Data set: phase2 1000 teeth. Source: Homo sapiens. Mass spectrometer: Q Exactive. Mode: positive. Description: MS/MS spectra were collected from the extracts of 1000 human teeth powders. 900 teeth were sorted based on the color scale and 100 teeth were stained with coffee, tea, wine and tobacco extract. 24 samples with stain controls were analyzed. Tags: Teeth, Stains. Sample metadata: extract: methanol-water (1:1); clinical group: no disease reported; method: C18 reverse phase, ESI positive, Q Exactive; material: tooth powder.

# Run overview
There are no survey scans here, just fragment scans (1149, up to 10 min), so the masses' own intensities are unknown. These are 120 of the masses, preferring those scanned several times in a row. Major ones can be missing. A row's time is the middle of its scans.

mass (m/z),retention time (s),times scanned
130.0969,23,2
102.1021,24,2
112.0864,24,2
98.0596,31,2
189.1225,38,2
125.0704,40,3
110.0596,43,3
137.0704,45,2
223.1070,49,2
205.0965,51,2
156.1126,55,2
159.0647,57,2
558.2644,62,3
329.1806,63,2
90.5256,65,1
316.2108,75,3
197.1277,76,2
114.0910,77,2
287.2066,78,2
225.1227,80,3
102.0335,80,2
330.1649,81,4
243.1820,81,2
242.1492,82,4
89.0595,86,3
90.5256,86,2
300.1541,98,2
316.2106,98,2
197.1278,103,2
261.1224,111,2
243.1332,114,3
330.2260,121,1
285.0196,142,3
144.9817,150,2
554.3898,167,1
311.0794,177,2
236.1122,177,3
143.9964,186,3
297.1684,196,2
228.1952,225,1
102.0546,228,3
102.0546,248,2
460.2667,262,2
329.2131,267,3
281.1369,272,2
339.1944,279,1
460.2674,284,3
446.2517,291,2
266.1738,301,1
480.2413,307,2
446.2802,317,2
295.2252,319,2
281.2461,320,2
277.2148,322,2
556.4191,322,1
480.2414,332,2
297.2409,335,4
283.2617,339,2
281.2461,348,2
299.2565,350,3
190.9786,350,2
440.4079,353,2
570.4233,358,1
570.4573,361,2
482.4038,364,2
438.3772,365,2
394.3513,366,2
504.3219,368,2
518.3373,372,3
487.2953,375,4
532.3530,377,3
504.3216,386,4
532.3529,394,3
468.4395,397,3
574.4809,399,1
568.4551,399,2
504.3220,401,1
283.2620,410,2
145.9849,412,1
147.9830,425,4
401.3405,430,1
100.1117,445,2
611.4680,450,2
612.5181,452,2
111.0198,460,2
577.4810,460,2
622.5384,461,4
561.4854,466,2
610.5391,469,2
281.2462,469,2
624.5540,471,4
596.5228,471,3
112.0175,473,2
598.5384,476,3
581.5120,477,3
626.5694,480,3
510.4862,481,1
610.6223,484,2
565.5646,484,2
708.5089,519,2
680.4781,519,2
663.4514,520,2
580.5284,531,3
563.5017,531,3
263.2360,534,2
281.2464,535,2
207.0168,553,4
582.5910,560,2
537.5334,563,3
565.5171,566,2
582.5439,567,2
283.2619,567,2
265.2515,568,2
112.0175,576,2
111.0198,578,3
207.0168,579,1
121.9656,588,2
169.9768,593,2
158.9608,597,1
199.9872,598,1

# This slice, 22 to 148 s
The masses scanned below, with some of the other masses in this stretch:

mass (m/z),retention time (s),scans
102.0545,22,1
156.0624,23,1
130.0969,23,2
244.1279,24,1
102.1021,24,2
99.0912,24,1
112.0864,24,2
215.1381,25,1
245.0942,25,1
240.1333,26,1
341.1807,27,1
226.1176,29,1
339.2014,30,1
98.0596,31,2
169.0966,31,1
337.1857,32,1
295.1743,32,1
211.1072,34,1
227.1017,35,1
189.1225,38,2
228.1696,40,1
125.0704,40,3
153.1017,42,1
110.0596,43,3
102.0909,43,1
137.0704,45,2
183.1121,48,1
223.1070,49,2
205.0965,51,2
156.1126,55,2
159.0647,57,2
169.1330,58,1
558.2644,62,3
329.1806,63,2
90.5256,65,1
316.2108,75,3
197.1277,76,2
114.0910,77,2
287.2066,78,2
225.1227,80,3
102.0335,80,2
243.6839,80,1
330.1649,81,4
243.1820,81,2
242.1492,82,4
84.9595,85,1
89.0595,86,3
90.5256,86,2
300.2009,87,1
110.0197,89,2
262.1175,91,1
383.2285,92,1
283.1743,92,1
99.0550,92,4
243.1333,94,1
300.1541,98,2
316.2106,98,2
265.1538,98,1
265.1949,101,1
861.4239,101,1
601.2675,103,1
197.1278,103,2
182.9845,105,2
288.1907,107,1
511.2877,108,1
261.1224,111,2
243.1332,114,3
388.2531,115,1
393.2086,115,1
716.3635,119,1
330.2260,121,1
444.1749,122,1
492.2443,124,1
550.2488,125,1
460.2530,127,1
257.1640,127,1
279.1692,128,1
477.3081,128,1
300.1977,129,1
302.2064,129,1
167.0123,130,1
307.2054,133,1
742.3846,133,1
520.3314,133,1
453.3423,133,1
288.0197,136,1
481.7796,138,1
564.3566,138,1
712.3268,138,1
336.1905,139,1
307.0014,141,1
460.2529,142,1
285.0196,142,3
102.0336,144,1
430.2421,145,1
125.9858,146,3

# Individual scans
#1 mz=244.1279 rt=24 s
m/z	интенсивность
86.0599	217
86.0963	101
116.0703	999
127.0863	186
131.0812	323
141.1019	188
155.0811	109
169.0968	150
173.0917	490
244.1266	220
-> Ion formula C10H18N3O4+; adduct and structure open. Estimated probability 1.00.
Peaks: 86.0599 C4H8NO+; 86.0963 C5H12N+; 116.0703 C5H10NO2+; 127.0863 C6H11N2O+; 131.0812 C5H11N2O2+; 141.1019 C7H13N2O+; 155.0811 C7H11N2O2+ (C3H7NO2 lost); 169.0968 C8H13N2O2+ (C2H5NO2 lost); 173.0917 C7H13N2O3+ (C3H5NO lost); 244.1266 C10H18N3O4+ (precursor)

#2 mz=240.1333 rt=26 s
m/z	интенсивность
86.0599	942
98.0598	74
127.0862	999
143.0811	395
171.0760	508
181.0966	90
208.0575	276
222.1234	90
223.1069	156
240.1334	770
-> Ion formula C11H18N3O3+; adduct and structure open. Estimated probability 0.97. Class: Carboxylic acids and derivatives.
Peaks: 86.0599 C4H8NO+; 98.0598 C5H8NO+; 127.0862 C6H11N2O+; 143.0811 C6H11N2O2+ (C5H7NO lost); 171.0760 C7H11N2O3+ (C4H7N lost); 181.0966 C9H13N2O2+ (C2H5NO lost); 222.1234 C11H16N3O2+ (H2O lost); 223.1069 C11H15N2O3+ (NH3 lost); 240.1334 C11H18N3O3+ (precursor)

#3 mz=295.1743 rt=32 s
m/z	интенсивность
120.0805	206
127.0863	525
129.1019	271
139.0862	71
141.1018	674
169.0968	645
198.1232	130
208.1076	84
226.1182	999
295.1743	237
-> Best formula C14H22N4O3 as [M+H]+; not identified further.
Peaks: 120.0805 C8H10N+; 127.0863 C6H11N2O+; 129.1019 C6H13N2O+; 139.0862 C7H11N2O+; 141.1018 C7H13N2O+; 169.0968 C8H13N2O2+; 198.1232 C9H16N3O2+ (C5H7NO lost); 208.1076 C10H14N3O2+ (C4H9NO lost); 226.1182 C10H16N3O3+ (C4H7N lost); 295.1743 C14H23N4O3+ (precursor)

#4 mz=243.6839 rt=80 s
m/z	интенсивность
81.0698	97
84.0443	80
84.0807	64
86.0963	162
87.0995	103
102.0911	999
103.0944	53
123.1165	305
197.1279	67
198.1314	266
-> Unknown.

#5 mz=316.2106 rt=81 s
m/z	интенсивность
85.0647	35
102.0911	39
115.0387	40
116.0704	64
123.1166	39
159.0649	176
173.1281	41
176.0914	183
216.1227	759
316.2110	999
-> Tentatively COC(=O)CCC(=O)OCCN1C(C)(C)CC(O)CC1(C)C (C16H29NO5, [M+H]+). Estimated probability 0.65.
Peaks: 85.0647 C5H9O+; 102.0911 C5H12NO+; 115.0387 C5H7O3+; 116.0704 C5H10NO2+; 123.1166 C9H15+; 159.0649 C7H11O4+; 176.0914 C7H14NO4+; 216.1227 C10H18NO4+; 316.2110 C16H30NO5+ (precursor)
Structure candidates for C16H29NO5 [M+H]+, most likely first: COC(=O)CCC(=O)OCCN1C(C)(C)CC(O)CC1(C)C 65%; C=C(CC(=O)OC)OOCCN1C(C)(C)CC(O)CC1(C)C 6%; COC(=O)CCC(=O)OCCN1C(C)(C)CCC(O)C1(C)C 3%; something else 26%

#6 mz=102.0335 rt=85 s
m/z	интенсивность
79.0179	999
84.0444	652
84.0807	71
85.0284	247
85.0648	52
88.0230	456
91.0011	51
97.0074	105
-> No confident match or formula.

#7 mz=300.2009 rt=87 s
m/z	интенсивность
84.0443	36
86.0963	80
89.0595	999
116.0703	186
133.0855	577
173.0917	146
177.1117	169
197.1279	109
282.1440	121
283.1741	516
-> Likely Hexaethylene glycol, OCCOCCOCCOCCOCCOCCO (C12H26O7, [M+NH4]+). Estimated probability 0.86.
Peaks: 89.0595 C4H9O2+ from *CCOCCO; 133.0855 C6H13O3+ from *CCOCCOCCO; 283.1741 C12H27O7+ (NH3 lost)
Structure candidates for C12H26O7 [M+NH4]+, most likely first: Hexaethylene glycol, OCCOCCOCCOCCOCCOCCO 86%; something else 14%

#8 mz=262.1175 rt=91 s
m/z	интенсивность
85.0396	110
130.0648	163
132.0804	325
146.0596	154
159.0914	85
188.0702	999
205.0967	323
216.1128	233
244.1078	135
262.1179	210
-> [M+H]+ of C13H15N3O3; a weak lead is Glycyl-tryptophan, NCC(=O)NC(Cc1c[nH]c2ccccc12)C(=O)O or something close to it. Estimated probability 0.68. Class: Carboxylic acids and derivatives.
Peaks: 85.0396 C3H5N2O+; 130.0648 C9H8N+; 132.0804 C9H10N+; 146.0596 C9H8NO+; 159.0914 C10H11N2+; 188.0702 C11H10NO2+ (C2H6N2O lost); 205.0967 C11H13N2O2+ (C2H3NO lost); 216.1128 C12H14N3O+ (CH2O2 lost); 244.1078 C13H14N3O2+ (H2O lost); 262.1179 C13H16N3O3+ (precursor)

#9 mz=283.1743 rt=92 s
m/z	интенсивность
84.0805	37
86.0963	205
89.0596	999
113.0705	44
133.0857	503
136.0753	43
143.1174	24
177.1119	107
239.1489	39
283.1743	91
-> Appears at about the same time as scan 7, and together they fit one molecule, C12H26O7, as [M+NH4]+ there and [M+H]+ here. Without that clue: By mass alone: 133.0857 C6H13O3+, 89.0596 C4H9O2+, 86.0963 C5H12N+. Often a marker: 133.0857 (polyethylene glycol unit), 89.0596 (polyethylene glycol unit), 86.0963 (leucine or isoleucine immonium); isomers are possible.

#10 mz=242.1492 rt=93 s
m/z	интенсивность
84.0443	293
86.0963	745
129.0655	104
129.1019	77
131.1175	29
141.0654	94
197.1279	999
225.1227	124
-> [M+H]+ of C11H19N3O3; a weak lead is CC(C)CC1NC(=O)C(CCC(N)=O)NC1=O or something close to it. Estimated probability 0.63.
Peaks: 84.0443 C4H6NO+; 86.0963 C5H12N+; 129.0655 C5H9N2O2+; 129.1019 C6H13N2O+; 141.0654 C6H9N2O2+; 197.1279 C10H17N2O2+ (CH3NO lost); 225.1227 C11H17N2O3+ (NH3 lost)

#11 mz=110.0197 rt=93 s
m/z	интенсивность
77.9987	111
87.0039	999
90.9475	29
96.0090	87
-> Reads as inorganic or metal-containing ion. A better scan would help confirm this. Estimated probability 0.90.

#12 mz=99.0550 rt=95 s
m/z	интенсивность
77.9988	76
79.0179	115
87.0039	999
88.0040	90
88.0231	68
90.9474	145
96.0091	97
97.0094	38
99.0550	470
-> Ion formula C4H7N2O+; adduct and structure open. A better scan would help confirm this. Much of the strong signal is not assigned to this ion.

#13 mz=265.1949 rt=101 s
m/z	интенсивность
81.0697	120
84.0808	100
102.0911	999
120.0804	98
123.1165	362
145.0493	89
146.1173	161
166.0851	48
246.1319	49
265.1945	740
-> By mass alone: 146.1173 C7H16NO2+, 102.0911 C5H12NO+, 81.0697 C6H9+.

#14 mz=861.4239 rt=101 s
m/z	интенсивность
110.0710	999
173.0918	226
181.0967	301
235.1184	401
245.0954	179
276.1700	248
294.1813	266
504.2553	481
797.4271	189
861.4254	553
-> C39H61N10O10S+; most likely C39H60N10O10S as [M+H]+. No structure assigned. Estimated probability 0.76.
Peaks: 110.0710 C5H8N3+; 173.0918 C7H13N2O3+; 797.4271 C38H57N10O9+ (CH4OS lost); 861.4254 C39H61N10O10S+ (precursor)

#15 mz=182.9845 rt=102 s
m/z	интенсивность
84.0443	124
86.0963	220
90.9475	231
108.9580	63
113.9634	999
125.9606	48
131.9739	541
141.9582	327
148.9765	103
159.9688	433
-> Likely iron adduct ion: FeC5H7N2O2+. Estimated probability 0.91.

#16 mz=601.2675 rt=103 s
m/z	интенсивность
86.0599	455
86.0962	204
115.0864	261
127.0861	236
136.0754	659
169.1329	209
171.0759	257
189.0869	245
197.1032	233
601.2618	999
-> Tentative formulas, best first: C26H41N4O12+, score 0.50; C30H41N4O7S+, score 0.08. Assuming C26H41N4O12+: fragment formulas: 197.1032 C8H13N4O2+, 189.0869 C7H13N2O4+, 171.0759 C7H11N2O3+, 169.1329 C9H17N2O+, 136.0754 C8H10NO+, 127.0861 C6H11N2O+, 115.0864 C5H11N2O+, 86.0962 C5H12N+, 86.0599 C4H8NO+.

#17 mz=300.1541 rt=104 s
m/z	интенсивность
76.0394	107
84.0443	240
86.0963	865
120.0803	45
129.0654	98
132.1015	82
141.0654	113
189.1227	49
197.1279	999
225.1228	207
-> C13H22N3O5+; most likely C13H21N3O5 as [M+H]+. No structure assigned. Estimated probability 0.77.
Peaks: 76.0394 C2H6NO2+; 84.0443 C4H6NO+; 86.0963 C5H12N+; 120.0803 C8H10N+; 129.0654 C5H9N2O2+; 132.1015 C6H14NO2+; 141.0654 C6H9N2O2+; 189.1227 C8H17N2O3+; 197.1279 C10H17N2O2+; 225.1228 C11H17N2O3+ (C2H5NO2 lost)

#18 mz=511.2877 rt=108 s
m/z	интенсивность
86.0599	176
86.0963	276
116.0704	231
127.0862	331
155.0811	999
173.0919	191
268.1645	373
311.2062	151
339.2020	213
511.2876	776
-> By mass alone: 173.0919 C7H13N2O3+, 155.0811 C7H11N2O2+, 127.0862 C6H11N2O+, 116.0704 C5H10NO2+, 86.0963 C5H12N+, 86.0599 C4H8NO+. Often a marker: 86.0963 (leucine or isoleucine immonium); isomers are possible.

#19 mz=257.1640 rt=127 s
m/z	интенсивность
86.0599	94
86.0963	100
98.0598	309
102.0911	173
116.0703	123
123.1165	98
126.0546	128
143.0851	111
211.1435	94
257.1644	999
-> Ion formula probably C16H21N2O+. A better scan would help confirm this. Estimated probability 0.68.
Peaks: 86.0599 C4H8NO+; 86.0963 C5H12N+; 98.0598 C5H8NO+; 102.0911 C5H12NO+; 123.1165 C9H15+; 143.0851 C11H11+; 257.1644 C16H21N2O+ (precursor)

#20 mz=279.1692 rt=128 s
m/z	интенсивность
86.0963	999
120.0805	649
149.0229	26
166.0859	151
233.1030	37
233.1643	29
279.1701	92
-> [M+H]+ of C15H22N2O3; a weak lead is H-Leu-Phe-OH, CC(C)CC(N)C(=O)NC(Cc1ccccc1)C(=O)O or something close to it. Estimated probability 0.53.
Peaks: 86.0963 C5H12N+; 120.0805 C8H10N+; 166.0859 C9H12NO2+; 279.1701 C15H23N2O3+ (precursor)

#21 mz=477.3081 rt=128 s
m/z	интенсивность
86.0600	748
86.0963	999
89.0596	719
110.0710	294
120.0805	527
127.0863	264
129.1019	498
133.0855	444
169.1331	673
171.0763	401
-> Ion formula probably C20H46NO11+. The selected precursor is its M+1 isotope peak. Estimated probability 0.73.

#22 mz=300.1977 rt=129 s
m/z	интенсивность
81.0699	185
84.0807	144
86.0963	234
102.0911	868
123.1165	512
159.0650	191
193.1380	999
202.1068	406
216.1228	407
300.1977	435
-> By mass alone: 123.1165 C9H15+, 102.0911 C5H12NO+, 86.0963 C5H12N+, 84.0807 C5H10N+, 81.0699 C6H9+. Often a marker: 86.0963 (leucine or isoleucine immonium); isomers are possible.

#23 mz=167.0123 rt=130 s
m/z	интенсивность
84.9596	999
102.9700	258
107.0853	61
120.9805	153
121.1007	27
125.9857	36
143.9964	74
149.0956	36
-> Reads as inorganic or metal-containing ion. Estimated probability 0.80.

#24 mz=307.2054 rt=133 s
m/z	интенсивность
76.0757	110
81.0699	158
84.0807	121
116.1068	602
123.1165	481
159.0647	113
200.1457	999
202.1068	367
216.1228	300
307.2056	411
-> By mass alone: 123.1165 C9H15+, 116.1068 C6H14NO+, 84.0807 C5H10N+, 81.0699 C6H9+, 76.0757 C3H10NO+.

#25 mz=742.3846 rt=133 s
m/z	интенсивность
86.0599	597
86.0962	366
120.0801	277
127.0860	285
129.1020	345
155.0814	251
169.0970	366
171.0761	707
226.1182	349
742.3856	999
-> By mass alone: 171.0761 C7H11N2O3+, 169.0970 C8H13N2O2+, 155.0814 C7H11N2O2+, 129.1020 C6H13N2O+, 120.0801 C8H10N+, 86.0962 C5H12N+, 86.0599 C4H8NO+. Often a marker: 120.0801 (phenylalanine immonium), 86.0962 (leucine or isoleucine immonium); isomers are possible.

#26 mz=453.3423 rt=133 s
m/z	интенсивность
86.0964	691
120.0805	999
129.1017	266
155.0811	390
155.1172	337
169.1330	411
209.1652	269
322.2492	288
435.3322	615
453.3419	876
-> Ion formula probably C24H45N4O4+. A better scan would help confirm this. Estimated probability 0.68.
Peaks: 86.0964 C5H12N+; 120.0805 C8H10N+; 129.1017 C6H13N2O+; 155.0811 C7H11N2O2+; 155.1172 C8H15N2O+; 169.1330 C9H17N2O+; 209.1652 C12H21N2O+; 435.3322 C24H43N4O3+ (H2O lost); 453.3419 C24H45N4O4+ (precursor)
Structure candidates for C24H44N4O4 [M+H]+, most likely first: O=C1CCCCC(=O)NCCCCCCNC(=O)CCCCC(=O)NCCCCCCN1 19%; O=C1CCCCCNC(=O)CCCCCNC(=O)CCCCCNC(=O)CCCCCN1 13%; something else 68%

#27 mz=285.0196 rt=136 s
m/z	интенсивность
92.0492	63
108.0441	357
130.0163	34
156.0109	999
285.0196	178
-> Neutral formula C10H9ClN4O2S ([M+H]+); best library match Sulfachloropyridazine, SMILES Nc1ccc(S(=O)(=O)Nc2ccc(Cl)nn2)cc1.
Peaks: 92.0492 C6H6N+ from *c1ccc(N)cc1; 108.0441 C6H6NO+; 130.0163 C4H5ClN3+ from *Nc1ccc(Cl)nn1; 156.0109 C6H6NO2S+ from *S(=O)(=O)c1ccc(N)cc1; 285.0196 C10H10ClN4O2S+ (precursor)

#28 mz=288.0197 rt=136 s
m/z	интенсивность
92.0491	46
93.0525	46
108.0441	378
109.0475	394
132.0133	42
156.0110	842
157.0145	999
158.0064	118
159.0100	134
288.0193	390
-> Tentatively Cc1onc(NS(=O)(=O)c2ccc(N)cc2)c1Cl (C10H10ClN3O3S, [M+H]+). Estimated probability 0.65.
Peaks: 92.0491 C6H6N+; 108.0441 C6H6NO+; 156.0110 C6H6NO2S+; 159.0100 C6H7O3S+; 288.0193 C10H11ClN3O3S+ (precursor)
Structure candidates for C10H10ClN3O3S [M+H]+, most likely first: Cc1onc(NS(=O)(=O)c2ccc(N)cc2)c1Cl 65%; something else 35%

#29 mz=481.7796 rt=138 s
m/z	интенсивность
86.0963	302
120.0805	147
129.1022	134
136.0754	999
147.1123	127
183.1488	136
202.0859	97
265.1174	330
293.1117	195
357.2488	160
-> By mass alone: 147.1123 C6H15N2O2+, 136.0754 C8H10NO+, 129.1022 C6H13N2O+, 120.0805 C8H10N+, 86.0963 C5H12N+. Often a marker: 136.0754 (tyrosine immonium), 86.0963 (leucine or isoleucine immonium); isomers are possible.

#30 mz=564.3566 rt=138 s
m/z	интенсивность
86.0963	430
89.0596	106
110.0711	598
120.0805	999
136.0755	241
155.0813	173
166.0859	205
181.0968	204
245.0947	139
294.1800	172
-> Ion formula C24H54NO13+; adduct and structure open. A better scan would help confirm this. Estimated probability 0.98.
Peaks: 89.0596 C4H9O2+; 166.0859 C9H12NO2+; 245.0947 C18H13O+

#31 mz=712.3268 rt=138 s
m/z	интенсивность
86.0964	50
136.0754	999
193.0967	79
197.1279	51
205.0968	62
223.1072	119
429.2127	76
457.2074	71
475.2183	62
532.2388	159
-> C34H46N7O10+; most likely C34H45N7O10 as [M+H]+. No structure assigned. Estimated probability 0.88.
Peaks: 86.0964 C5H12N+; 136.0754 C8H10NO+; 193.0967 C10H13N2O2+; 197.1279 C10H17N2O2+; 205.0968 C11H13N2O2+; 223.1072 C11H15N2O3+; 475.2183 C23H31N4O7+; 532.2388 C25H34N5O8+
Structure candidates for C34H45N7O10 [M+H]+, most likely first: CC(C)CC(NC(=O)C1CCC(=O)N1)C(=O)NC(CO)C(=O)NC(Cc1ccc(O)cc1)C(=O)NCC(=O)NC(Cc1ccc(O)cc1)C(N)=O (in silico) 11%; CCC(C)C(NC(=O)C1CCC(=O)N1)C(=O)NC(CO)C(=O)NC(Cc1ccc(O)cc1)C(=O)NCC(=O)NC(Cc1ccc(O)cc1)C(N)=O (in silico) 3%; something else 86%

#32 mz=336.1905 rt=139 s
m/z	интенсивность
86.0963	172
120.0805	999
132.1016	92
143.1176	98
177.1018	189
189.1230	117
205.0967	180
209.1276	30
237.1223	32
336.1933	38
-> C17H26N3O4+; most likely C17H25N3O4 as [M+H]+. No structure assigned. Estimated probability 0.98.
Peaks: 86.0963 C5H12N+; 120.0805 C8H10N+; 132.1016 C6H14NO2+; 143.1176 C7H15N2O+; 177.1018 C10H13N2O+; 189.1230 C8H17N2O3+; 205.0967 C11H13N2O2+; 336.1933 C17H26N3O4+ (precursor)
Structure candidates for C17H25N3O4 [M+H]+, most likely first: Gly-Phe-Leu, CC(C)CC(NC(=O)C(Cc1ccccc1)NC(=O)CN)C(=O)O 20%; Gly-Phe-Ile, CCC(C)C(NC(=O)C(Cc1ccccc1)NC(=O)CN)C(=O)O 6%; Phe-Gly-Leu, CC(C)CC(NC(=O)CNC(=O)C(N)Cc1ccccc1)C(=O)O 3%; something else 71%

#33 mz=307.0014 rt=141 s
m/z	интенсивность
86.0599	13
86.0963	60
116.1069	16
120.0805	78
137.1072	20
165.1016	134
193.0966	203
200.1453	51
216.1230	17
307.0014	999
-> Elutes with scan 27, and together they fit one molecule, C10H9ClN4O2S, as [M+H]+ there and [M+Na]+ here. So this ion is probably C10H9ClN4NaO2S+.

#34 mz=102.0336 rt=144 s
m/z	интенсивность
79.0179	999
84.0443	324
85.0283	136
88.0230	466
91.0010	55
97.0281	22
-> No annotation.

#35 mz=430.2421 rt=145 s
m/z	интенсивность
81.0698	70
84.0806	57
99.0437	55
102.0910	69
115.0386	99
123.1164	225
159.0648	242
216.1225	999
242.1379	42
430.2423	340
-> Likely COC(=O)CCC(=O)OCCN1C(C)(C)CC(OC(=O)CCC(=O)OC)CC1(C)C (C21H35NO8, [M+H]+). Estimated probability 0.78. Class: Carboxylic acids and derivatives.
Peaks: 81.0698 C6H9+; 84.0806 C5H10N+ tetrahydropyridinium (piperidine type); 99.0437 C5H7O2+; 102.0910 C5H12NO+; 115.0386 C5H7O3+ from *C(=O)CCC(=O)OC; 123.1164 C9H15+; 159.0648 C7H11O4+ from *CCOC(=O)CCC(=O)OC; 216.1225 C10H18NO4+; 242.1379 C12H20NO4+; 430.2423 C21H36NO8+ (precursor)
Structure candidates for C21H35NO8 [M+H]+, most likely first: COC(=O)CCC(=O)OCCN1C(C)(C)CC(OC(=O)CCC(=O)OC)CC1(C)C 78%; something else 22%

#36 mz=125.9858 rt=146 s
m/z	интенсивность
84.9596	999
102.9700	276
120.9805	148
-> Likely calcium adduct ion: CaC3H4NO2+. Estimated probability 0.65.

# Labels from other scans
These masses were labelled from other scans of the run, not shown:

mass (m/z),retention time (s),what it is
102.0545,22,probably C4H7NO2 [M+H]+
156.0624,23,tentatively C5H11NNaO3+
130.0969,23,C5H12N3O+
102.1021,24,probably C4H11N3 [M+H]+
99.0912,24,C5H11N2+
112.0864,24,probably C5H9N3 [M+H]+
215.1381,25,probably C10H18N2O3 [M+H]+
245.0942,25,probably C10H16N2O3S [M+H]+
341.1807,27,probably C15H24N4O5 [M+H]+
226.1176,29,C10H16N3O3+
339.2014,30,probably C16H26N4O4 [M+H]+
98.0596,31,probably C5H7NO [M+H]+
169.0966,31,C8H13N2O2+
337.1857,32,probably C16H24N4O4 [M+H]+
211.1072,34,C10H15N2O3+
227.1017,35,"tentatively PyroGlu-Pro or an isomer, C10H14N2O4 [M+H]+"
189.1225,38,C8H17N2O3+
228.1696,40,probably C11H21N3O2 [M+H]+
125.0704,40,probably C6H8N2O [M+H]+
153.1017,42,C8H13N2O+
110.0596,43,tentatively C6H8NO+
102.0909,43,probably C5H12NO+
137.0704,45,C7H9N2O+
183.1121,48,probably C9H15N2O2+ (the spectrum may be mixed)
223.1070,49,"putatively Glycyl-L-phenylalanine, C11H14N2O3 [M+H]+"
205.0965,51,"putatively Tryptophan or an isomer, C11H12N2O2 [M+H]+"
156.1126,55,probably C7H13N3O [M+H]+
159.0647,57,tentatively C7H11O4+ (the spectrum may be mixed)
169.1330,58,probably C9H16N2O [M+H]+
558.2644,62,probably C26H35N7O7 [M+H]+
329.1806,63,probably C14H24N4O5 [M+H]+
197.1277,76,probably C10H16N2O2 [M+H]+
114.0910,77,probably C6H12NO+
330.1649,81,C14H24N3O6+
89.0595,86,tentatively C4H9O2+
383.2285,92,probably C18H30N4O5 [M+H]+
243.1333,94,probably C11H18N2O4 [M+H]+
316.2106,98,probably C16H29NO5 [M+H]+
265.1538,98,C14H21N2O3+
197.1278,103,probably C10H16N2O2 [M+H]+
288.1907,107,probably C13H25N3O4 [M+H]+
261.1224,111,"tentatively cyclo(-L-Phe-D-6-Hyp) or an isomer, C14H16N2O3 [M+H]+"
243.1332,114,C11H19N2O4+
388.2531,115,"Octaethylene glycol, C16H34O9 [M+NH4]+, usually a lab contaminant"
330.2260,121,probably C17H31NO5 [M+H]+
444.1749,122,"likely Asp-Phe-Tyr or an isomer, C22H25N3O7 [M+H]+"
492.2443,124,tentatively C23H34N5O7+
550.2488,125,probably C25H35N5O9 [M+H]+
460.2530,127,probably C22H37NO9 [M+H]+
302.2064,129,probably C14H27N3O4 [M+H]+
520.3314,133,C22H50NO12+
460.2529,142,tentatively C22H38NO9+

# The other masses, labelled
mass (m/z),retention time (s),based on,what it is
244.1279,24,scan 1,C10H18N3O4+
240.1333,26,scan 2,C11H18N3O3+
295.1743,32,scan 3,probably C14H22N4O3 [M+H]+
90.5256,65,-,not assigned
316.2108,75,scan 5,"tentatively COC(=O)CCC(=O)OCCN1C(C)(C)CC(O)CC1(C)C, C16H29NO5 [M+H]+, usually a lab contaminant"
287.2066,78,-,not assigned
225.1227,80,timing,probably [M+H-NH3]+ of the molecule that gives 242.1492 (tentatively CC(C)CC1NC(=O)C(CCC(N)=O)NC1=O or an isomer)
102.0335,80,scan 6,not assigned
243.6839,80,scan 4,not assigned
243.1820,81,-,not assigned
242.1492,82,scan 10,"tentatively CC(C)CC1NC(=O)C(CCC(N)=O)NC1=O or an isomer, C11H19N3O3 [M+H]+"
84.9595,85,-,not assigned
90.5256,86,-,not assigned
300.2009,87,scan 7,"likely Hexaethylene glycol, C12H26O7 [M+NH4]+, usually a lab contaminant"
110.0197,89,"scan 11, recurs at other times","probably an inorganic or metal-containing ion (perhaps background, or a peak's tail)"
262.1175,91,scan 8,"tentatively Glycyl-tryptophan or an isomer, C13H15N3O3 [M+H]+"
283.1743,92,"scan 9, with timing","probably [M+H]+ of the molecule that gives 300.2009 (likely Hexaethylene glycol), usually a lab contaminant"
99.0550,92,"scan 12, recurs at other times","probably C4H7N2O+ (the spectrum may be mixed) (perhaps background, or a peak's tail)"
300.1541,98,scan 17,probably C13H21N3O5 [M+H]+
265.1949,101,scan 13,not assigned
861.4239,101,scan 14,probably C39H60N10O10S [M+H]+
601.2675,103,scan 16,not assigned
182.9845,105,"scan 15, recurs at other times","probably an iron adduct ion (perhaps background, or a peak's tail)"
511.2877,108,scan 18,not assigned
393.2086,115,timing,"probably [M+Na]+ of the molecule that gives 388.2531 (Octaethylene glycol), usually a lab contaminant"
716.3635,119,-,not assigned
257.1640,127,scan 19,tentatively C16H21N2O+
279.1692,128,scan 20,"tentatively H-Leu-Phe-OH or an isomer, C15H22N2O3 [M+H]+"
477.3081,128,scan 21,perhaps an isotope peak of C20H46NO11+
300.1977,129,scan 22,not assigned
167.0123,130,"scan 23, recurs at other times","probably an inorganic or metal-containing ion (perhaps background, or a peak's tail)"
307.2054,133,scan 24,not assigned
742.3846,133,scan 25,not assigned
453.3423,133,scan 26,tentatively C24H45N4O4+
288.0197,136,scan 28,"tentatively Cc1onc(NS(=O)(=O)c2ccc(N)cc2)c1Cl, C10H10ClN3O3S [M+H]+, often an added standard"
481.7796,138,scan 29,not assigned
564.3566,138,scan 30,probably C24H54NO13+
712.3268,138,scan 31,probably C34H45N7O10 [M+H]+
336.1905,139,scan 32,probably C17H25N3O4 [M+H]+
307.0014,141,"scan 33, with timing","probably [M+Na]+ of the molecule that gives 285.0196 (putatively Sulfachloropyridazine), often an added standard"
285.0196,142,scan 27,"putatively Sulfachloropyridazine, C10H9ClN4O2S [M+H]+, often an added standard"
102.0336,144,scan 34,not assigned
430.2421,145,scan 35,"likely COC(=O)CCC(=O)OCCN1C(C)(C)CC(OC(=O)CCC(=O)OC)CC1(C)C, C21H35NO8 [M+H]+, usually a lab contaminant"
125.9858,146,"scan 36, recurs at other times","probably a calcium adduct ion (perhaps background, or a peak's tail)"

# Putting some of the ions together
- At 82 s, 2 masses probably come from one molecule, tentatively CC(C)CC1NC(=O)C(CCC(N)=O)NC1=O or an isomer (C11H19N3O3): 242.1492 [M+H]+ and 225.1227 [M+H-NH3]+.
- At 87 s, 2 masses probably come from one molecule, likely Hexaethylene glycol (C12H26O7), usually a lab contaminant: 300.2009 [M+NH4]+ and 283.1743 [M+H]+.
- At 115 s, 2 masses probably come from one molecule, Octaethylene glycol (C16H34O9), usually a lab contaminant: 388.2531 [M+NH4]+ and 393.2086 [M+Na]+.
- At 142 s, 2 masses probably come from one molecule, putatively Sulfachloropyridazine (C10H9ClN4O2S), often an added standard: 285.0196 [M+H]+ and 307.0014 [M+Na]+.